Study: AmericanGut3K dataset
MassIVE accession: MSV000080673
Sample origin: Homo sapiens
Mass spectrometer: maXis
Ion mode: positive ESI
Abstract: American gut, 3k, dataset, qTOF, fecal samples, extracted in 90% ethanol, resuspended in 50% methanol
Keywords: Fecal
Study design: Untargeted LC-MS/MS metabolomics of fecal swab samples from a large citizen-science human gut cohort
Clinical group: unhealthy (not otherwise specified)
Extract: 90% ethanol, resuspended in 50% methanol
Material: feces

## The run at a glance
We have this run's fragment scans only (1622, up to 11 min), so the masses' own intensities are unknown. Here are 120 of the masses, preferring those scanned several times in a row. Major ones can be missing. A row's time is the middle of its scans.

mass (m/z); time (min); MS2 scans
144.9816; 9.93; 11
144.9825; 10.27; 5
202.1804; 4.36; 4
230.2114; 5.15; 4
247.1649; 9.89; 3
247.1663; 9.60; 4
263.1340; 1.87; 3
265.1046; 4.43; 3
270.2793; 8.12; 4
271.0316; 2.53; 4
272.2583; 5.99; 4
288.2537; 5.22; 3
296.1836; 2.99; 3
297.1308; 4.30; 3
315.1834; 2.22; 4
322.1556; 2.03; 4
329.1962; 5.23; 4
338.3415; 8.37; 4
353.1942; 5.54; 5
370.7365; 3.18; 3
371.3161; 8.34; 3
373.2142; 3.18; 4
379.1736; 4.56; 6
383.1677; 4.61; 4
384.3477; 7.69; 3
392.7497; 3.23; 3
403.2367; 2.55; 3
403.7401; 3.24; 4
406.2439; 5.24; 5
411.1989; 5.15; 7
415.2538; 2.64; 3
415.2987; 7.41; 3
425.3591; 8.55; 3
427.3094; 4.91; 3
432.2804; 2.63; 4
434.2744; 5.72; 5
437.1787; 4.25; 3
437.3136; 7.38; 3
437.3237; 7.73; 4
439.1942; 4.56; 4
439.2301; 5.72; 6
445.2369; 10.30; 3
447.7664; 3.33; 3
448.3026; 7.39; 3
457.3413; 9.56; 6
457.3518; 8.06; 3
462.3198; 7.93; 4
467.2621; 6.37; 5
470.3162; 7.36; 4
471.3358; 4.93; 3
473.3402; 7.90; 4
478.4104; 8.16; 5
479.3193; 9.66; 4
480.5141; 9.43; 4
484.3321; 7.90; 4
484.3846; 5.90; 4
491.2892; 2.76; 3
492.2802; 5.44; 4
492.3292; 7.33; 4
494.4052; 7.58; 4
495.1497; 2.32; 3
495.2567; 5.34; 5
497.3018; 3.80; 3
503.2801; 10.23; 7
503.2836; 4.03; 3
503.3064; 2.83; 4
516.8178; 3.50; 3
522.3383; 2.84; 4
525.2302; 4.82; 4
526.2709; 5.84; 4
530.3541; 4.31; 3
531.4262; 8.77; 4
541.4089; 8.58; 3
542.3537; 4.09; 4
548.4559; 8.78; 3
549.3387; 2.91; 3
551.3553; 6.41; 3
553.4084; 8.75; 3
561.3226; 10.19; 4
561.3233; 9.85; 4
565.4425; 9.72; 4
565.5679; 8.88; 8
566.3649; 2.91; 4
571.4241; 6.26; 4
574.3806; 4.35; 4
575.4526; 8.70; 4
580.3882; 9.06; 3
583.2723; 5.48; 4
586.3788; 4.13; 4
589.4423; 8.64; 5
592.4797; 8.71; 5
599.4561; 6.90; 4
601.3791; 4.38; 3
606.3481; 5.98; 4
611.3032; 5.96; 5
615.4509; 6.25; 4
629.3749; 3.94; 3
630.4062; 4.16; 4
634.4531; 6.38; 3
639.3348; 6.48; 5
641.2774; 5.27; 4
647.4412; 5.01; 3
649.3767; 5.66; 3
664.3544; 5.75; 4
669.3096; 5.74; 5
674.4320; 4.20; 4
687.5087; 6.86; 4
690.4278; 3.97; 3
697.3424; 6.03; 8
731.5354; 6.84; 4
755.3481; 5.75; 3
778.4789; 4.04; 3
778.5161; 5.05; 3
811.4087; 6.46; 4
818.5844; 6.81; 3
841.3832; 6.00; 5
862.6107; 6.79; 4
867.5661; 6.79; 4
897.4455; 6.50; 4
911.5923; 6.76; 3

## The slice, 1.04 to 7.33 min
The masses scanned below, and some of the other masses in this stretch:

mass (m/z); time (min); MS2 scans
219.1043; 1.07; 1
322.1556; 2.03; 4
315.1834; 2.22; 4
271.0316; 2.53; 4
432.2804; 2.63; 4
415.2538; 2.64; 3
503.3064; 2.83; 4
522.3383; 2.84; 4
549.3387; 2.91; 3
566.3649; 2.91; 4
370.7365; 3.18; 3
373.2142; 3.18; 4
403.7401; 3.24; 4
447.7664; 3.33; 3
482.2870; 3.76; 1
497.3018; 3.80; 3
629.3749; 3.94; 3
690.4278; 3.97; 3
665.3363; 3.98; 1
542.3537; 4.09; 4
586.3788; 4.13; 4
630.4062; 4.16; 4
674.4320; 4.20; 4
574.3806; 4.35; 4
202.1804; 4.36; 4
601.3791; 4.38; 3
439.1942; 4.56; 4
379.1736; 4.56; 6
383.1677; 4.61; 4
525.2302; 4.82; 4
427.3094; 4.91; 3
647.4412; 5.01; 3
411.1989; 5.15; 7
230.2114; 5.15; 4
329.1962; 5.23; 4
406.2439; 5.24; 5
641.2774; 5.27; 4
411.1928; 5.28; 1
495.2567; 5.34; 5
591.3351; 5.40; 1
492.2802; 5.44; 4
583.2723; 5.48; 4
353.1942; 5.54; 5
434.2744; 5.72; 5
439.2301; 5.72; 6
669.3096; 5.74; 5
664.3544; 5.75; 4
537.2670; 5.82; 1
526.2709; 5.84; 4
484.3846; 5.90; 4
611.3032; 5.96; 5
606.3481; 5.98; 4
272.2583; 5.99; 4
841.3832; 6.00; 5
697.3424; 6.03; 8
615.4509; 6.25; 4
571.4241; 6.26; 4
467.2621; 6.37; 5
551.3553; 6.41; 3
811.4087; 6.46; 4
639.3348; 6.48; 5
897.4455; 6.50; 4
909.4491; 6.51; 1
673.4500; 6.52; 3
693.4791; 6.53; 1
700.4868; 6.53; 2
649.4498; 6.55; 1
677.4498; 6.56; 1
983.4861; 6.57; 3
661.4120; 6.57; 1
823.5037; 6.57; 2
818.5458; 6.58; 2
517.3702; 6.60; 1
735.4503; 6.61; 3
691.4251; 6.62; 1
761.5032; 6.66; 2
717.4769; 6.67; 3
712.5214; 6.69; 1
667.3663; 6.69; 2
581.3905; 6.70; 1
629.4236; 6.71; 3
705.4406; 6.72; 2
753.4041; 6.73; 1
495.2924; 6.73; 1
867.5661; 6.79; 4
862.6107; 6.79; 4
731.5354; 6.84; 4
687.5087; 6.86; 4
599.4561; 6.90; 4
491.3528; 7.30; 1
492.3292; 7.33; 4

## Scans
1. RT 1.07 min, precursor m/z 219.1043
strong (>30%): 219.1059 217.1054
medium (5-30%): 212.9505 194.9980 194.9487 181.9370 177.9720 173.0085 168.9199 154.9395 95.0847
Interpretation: By mass alone: 95.0847 C7H11+. No confident formula. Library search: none.

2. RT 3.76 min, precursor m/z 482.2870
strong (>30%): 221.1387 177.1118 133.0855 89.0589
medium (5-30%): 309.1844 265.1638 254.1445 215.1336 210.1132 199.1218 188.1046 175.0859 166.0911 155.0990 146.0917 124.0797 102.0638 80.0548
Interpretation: Ion formula probably C29H40NO5+.
Peak formulas, by exact mass:
  m/z 210.1132 C11H16NO3+
  m/z 309.1844 C21H25O2+

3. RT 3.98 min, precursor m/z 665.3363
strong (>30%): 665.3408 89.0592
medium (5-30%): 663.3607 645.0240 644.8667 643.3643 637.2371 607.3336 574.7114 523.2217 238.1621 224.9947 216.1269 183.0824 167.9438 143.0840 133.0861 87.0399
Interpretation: By mass alone: 89.0592 C4H9O2+. Often a marker: 89.0592 (polyethylene glycol unit); isomers are possible. No confident formula. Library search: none.

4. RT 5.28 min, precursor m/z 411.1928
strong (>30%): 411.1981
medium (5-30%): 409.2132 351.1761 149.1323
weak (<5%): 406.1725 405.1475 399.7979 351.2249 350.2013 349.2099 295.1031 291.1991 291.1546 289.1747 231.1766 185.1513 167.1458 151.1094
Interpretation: By mass alone: 149.1323 C11H17+. No confident formula. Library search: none.

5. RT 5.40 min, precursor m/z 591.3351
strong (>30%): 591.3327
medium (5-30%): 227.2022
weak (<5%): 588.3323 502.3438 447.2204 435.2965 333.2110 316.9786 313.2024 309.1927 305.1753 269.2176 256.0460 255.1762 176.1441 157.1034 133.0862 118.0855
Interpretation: By mass alone: 118.0855 C5H12NO2+. No confident formula. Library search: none.

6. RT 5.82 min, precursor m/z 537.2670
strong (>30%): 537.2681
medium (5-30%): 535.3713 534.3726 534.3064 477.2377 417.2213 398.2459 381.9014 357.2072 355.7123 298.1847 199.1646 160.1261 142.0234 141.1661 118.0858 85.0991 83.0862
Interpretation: Ion formula probably C26H42NaO10+.

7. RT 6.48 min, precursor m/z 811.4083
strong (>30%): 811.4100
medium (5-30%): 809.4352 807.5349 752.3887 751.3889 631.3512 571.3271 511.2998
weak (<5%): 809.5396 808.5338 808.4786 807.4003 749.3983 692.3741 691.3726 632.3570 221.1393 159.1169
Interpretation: Ion formula probably C39H64NaO16+. This scan alone may not settle the call.

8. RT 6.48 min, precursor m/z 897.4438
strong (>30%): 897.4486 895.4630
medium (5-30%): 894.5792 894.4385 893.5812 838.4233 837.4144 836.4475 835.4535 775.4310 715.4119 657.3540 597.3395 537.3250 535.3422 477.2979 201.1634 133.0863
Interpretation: Ion formula probably C43H70NaO18+. This scan alone may not settle the call.

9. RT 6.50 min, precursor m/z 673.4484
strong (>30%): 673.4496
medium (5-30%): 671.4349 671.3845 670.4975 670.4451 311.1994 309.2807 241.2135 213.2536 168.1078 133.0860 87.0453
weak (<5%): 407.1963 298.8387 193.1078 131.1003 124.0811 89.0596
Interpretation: Ion formula probably C36H65O11+. This scan alone may not settle the call.

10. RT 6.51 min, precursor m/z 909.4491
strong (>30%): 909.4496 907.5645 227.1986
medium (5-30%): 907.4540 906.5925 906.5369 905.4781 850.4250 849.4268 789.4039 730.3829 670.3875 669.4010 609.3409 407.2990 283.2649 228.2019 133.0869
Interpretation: Ion formula probably C44H70NaO18+. This scan alone may not settle the call.

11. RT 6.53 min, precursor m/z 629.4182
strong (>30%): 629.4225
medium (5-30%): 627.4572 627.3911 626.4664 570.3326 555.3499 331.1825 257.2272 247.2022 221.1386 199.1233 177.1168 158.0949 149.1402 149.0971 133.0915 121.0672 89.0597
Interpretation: By mass alone: 149.1402 C5H17N4O+, 89.0597 C4H9O2+. Often a marker: 89.0597 (polyethylene glycol unit); isomers are possible. No confident formula. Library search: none.

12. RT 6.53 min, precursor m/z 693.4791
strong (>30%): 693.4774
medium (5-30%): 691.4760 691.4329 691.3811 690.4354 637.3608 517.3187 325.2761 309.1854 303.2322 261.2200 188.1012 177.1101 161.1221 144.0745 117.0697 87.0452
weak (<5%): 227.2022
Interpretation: Ion formula probably C36H69O12+. This scan alone may not settle the call.

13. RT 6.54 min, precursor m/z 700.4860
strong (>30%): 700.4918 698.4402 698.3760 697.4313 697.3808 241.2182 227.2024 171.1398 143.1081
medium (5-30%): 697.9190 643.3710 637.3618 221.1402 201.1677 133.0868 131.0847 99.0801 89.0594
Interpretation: By mass alone: 131.0847 C10H11+, 89.0594 C4H9O2+. Often a marker: 89.0594 (polyethylene glycol unit); isomers are possible. No confident formula. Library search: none.

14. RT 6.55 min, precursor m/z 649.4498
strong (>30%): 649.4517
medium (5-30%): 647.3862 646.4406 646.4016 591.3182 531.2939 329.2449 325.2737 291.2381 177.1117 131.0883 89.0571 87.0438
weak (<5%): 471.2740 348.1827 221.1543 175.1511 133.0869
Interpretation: Ion formula probably C32H66NaO11+. This scan alone may not settle the call.

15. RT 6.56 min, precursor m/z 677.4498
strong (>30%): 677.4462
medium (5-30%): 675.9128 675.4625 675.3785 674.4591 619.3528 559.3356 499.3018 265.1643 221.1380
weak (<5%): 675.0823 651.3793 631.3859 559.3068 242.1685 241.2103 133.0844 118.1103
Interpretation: No confident formula. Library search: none.

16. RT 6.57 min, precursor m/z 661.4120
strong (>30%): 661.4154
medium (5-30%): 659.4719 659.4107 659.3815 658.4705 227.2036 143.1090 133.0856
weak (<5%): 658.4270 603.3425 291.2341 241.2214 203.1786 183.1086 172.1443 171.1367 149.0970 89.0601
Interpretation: Ion formula probably C34H61O12+. This scan alone may not settle the call.

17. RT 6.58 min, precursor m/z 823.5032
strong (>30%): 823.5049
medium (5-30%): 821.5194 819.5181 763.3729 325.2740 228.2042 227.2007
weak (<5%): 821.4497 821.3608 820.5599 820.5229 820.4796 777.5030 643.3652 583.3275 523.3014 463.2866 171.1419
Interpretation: Composition C39H76NaO16+; not identified further. This ion alone may not settle the call.

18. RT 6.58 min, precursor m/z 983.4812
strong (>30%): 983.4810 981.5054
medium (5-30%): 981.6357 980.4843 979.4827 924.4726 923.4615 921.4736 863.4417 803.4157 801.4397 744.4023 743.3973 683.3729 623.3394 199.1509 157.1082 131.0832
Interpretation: Ion formula probably C47H76NaO20+.

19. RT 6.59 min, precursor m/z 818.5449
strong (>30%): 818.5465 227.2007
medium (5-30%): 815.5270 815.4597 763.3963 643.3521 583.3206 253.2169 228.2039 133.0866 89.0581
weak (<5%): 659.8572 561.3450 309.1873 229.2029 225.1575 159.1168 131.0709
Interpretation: Likely formula C39H76O16 ([M+NH4]+, ion C39H80NO16+). This scan alone may not settle the call.
Peak formulas, by exact mass:
  m/z 159.1168 C12H15+
  m/z 227.2007 C14H27O2+
  m/z 253.2169 C16H29O2+
  m/z 818.5465 C39H80NO16+ (precursor)

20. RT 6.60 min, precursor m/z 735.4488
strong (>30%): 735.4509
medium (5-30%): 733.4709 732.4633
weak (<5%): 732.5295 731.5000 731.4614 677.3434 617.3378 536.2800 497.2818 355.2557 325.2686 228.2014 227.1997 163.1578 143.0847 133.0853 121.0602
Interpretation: Ion formula probably C35H68NaO14+. This ion alone may not settle the call.

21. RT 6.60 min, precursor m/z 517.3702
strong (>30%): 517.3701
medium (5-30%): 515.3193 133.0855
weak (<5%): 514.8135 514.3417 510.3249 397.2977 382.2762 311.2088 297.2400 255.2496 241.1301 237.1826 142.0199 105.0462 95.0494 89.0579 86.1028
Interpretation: Ion formula probably C26H54NaO8+.

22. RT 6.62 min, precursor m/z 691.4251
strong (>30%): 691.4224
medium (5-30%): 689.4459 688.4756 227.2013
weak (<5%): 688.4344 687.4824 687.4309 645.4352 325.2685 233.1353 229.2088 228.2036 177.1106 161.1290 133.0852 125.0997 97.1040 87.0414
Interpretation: Ion formula probably C33H64NaO13+. This ion alone may not settle the call.

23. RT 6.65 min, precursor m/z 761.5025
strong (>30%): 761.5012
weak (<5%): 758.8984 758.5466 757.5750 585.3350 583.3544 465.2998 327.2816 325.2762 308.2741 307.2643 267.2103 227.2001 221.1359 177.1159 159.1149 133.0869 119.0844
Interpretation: Ion formula probably C40H73O13+. This scan alone may not settle the call.

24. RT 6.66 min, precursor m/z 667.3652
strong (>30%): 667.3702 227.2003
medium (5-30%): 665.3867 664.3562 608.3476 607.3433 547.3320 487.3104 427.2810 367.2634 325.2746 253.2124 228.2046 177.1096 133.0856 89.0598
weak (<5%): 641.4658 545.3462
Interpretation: Losses from the precursor: C2H4O2 to 607.3433. By mass alone: 89.0598 C4H9O2+. No confident formula. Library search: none.

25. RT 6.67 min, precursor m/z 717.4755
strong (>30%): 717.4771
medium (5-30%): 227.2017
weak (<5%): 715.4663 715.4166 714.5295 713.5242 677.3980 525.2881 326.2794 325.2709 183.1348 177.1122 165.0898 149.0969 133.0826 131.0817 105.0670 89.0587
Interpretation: Ion formula probably C38H69O12+. This scan alone may not settle the call.

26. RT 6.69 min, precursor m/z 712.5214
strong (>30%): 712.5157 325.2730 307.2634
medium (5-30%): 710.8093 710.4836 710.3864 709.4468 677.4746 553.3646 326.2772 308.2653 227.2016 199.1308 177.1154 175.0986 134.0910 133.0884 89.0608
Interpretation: Ion formula probably C36H74NO12+. This scan alone may not settle the call.

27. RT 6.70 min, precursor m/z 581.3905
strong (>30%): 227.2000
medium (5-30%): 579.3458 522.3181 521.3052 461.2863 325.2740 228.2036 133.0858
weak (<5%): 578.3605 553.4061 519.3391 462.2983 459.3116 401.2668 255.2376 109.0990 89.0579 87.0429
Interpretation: Tentatively CCCCCCCCCCCC(=O)OCCOCCOCCOCCOCCOCCOCCOCCC(=O)O or a related isomer (C29H56O11, [M+H]+).
Peak formulas, by exact mass:
  m/z 227.2000 C14H27O2+
  m/z 325.2740 C20H37O3+
Possible structures for C29H56O11 [M+H]+ (probability):
  CCCCCCCCCCCC(=O)OCCOCCOCCOCCOCCOCCOCCOCCC(=O)O, p=35%
  CCCCCCCCCCCC(=O)OCCOCCOCCOCCOCCOCCOCCOCC(=O)OC, p=14%
  other, p=51%

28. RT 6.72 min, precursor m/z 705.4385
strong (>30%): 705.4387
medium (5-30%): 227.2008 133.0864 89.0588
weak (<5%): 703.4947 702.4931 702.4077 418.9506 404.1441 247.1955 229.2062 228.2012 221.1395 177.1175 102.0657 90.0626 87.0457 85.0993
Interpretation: Ion formula probably C36H65O13+. This scan alone may not settle the call.

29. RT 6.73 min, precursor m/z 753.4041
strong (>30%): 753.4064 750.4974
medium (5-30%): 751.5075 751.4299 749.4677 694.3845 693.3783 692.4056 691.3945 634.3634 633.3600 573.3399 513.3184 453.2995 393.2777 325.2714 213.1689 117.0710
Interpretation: Losses from the precursor: C2H4O2 to 693.3783, C6H12O6 to 573.3399. No confident formula. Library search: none.

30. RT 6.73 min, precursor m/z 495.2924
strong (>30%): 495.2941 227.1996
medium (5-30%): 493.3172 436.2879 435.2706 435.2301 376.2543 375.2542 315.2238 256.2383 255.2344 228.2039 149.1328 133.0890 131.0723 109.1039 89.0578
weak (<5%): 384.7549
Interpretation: Ion formula probably C25H44NaO8+. This scan alone may not settle the call.

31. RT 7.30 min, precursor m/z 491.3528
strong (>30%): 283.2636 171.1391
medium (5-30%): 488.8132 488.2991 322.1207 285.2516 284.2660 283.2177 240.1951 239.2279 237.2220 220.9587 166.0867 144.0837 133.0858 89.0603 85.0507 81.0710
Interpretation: By mass alone: 166.0867 C9H12NO2+, 89.0603 C4H9O2+. Often a marker: 89.0603 (polyethylene glycol unit); isomers are possible. No confident formula. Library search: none.

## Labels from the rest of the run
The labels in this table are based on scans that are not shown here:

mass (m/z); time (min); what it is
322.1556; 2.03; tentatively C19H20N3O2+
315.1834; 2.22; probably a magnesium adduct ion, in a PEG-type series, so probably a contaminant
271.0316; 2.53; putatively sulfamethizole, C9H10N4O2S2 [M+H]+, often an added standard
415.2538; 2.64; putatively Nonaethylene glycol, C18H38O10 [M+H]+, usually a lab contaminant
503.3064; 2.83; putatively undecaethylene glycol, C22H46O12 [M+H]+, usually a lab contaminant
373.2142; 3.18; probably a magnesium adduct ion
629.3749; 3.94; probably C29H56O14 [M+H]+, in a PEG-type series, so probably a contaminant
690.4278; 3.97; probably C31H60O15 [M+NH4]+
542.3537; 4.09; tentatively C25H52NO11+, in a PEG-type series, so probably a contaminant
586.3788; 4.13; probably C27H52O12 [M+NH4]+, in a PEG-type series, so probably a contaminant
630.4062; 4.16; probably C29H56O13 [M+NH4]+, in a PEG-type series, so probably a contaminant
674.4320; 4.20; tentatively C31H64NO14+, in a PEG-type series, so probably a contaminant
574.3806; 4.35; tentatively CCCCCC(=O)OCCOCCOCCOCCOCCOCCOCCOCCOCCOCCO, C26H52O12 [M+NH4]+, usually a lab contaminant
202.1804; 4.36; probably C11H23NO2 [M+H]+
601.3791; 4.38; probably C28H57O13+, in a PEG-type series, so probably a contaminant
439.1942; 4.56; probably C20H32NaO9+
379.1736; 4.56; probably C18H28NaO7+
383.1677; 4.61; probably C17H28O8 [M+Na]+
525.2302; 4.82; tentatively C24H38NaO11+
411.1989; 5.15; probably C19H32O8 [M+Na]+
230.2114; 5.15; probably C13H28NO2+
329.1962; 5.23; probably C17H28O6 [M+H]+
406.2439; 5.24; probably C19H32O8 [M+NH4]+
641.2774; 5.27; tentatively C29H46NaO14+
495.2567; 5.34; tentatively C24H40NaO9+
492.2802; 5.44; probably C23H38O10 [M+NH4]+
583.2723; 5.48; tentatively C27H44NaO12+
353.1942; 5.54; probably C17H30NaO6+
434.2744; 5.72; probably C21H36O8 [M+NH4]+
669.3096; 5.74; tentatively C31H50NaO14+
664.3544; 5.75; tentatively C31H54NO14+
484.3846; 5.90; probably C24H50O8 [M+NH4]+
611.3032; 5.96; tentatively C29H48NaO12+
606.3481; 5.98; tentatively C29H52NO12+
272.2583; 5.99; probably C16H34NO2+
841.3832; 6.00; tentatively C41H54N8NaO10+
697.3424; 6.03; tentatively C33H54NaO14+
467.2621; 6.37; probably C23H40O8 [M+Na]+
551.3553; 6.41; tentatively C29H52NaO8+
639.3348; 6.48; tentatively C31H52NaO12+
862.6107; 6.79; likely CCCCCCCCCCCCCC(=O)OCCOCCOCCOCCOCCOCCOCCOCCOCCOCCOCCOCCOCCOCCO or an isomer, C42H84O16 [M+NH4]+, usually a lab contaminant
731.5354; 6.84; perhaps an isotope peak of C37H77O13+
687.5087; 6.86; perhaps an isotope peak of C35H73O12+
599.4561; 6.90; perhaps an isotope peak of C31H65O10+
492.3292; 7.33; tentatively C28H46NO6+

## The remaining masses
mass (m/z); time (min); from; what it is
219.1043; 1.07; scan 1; unassigned
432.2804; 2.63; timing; probably [M+NH4]+ of the molecule that gives 415.2538 (putatively Nonaethylene glycol), usually a lab contaminant
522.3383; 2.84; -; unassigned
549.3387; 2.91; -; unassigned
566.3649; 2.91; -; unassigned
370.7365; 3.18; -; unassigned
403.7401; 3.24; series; likely an ethoxylated polymer, one of a series 44.026 Da apart in neutral mass
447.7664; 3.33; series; likely an ethoxylated polymer, one of a series 44.026 Da apart in neutral mass
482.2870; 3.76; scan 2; tentatively C29H40NO5+
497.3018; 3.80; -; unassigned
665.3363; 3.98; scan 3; unassigned
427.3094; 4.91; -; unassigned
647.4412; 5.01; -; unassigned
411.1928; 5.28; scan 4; unassigned
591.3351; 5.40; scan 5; unassigned
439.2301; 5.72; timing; probably [M+Na]+ of the molecule that gives 434.2744 (C21H36O8)
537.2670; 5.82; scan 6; tentatively C26H42NaO10+
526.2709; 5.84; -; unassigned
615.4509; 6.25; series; likely an ethoxylated polymer, one of a series 44.026 Da apart in neutral mass
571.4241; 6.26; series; likely an ethoxylated polymer, one of a series 44.026 Da apart in neutral mass
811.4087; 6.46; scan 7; tentatively C39H64NaO16+
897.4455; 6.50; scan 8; tentatively C43H70NaO18+
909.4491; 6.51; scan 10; tentatively C44H70NaO18+
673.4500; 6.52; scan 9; tentatively C36H65O11+, in a PEG-type series, so probably a contaminant
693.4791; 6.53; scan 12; tentatively C36H69O12+
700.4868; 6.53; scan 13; unassigned
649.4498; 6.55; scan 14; tentatively C32H66NaO11+
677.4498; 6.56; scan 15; unassigned
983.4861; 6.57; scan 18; tentatively C47H76NaO20+
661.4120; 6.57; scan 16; tentatively C34H61O12+
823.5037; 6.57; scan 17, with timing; probably [M+Na]+ of the molecule that gives 818.5458 (C39H76O16)
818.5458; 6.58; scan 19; probably C39H76O16 [M+NH4]+
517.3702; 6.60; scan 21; tentatively C26H54NaO8+
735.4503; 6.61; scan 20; tentatively C35H68NaO14+, in a PEG-type series, so probably a contaminant
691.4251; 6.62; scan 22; tentatively C33H64NaO13+, in a PEG-type series, so probably a contaminant
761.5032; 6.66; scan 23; tentatively C40H73O13+, in a PEG-type series, so probably a contaminant
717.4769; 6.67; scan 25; tentatively C38H69O12+, in a PEG-type series, so probably a contaminant
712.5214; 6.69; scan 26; tentatively C36H74NO12+
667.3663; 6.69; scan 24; unassigned
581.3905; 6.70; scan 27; tentatively CCCCCCCCCCCC(=O)OCCOCCOCCOCCOCCOCCOCCOCCC(=O)O or an isomer, C29H56O11 [M+H]+, usually a lab contaminant
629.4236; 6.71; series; likely an ethoxylated polymer, one of a series 44.026 Da apart in neutral mass
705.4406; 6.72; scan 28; tentatively C36H65O13+
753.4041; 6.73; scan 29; unassigned
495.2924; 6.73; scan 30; tentatively C25H44NaO8+
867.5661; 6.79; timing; probably [M+Na]+ of the molecule that gives 862.6107 (C42H84O16), usually a lab contaminant
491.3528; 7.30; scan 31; unassigned

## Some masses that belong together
- At 2.64 min, 2 masses probably come from one molecule, putatively Nonaethylene glycol (C18H38O10), usually a lab contaminant: 415.2538 [M+H]+ and 432.2804 [M+NH4]+.
- At 5.72 min, 2 masses probably come from one molecule, C21H36O8: 434.2744 [M+NH4]+ and 439.2301 [M+Na]+.
- At 6.58 min, 2 masses probably come from one molecule, C39H76O16: 818.5458 [M+NH4]+ and 823.5037 [M+Na]+.
- At 6.79 min, 2 masses probably come from one molecule, likely CCCCCCCCCCCCCC(=O)OCCOCCOCCOCCOCCOCCOCCOCCOCCOCCOCCOCCOCCOCCO or an isomer (C42H84O16), usually a lab contaminant: 862.6107 [M+NH4]+ and 867.5661 [M+Na]+.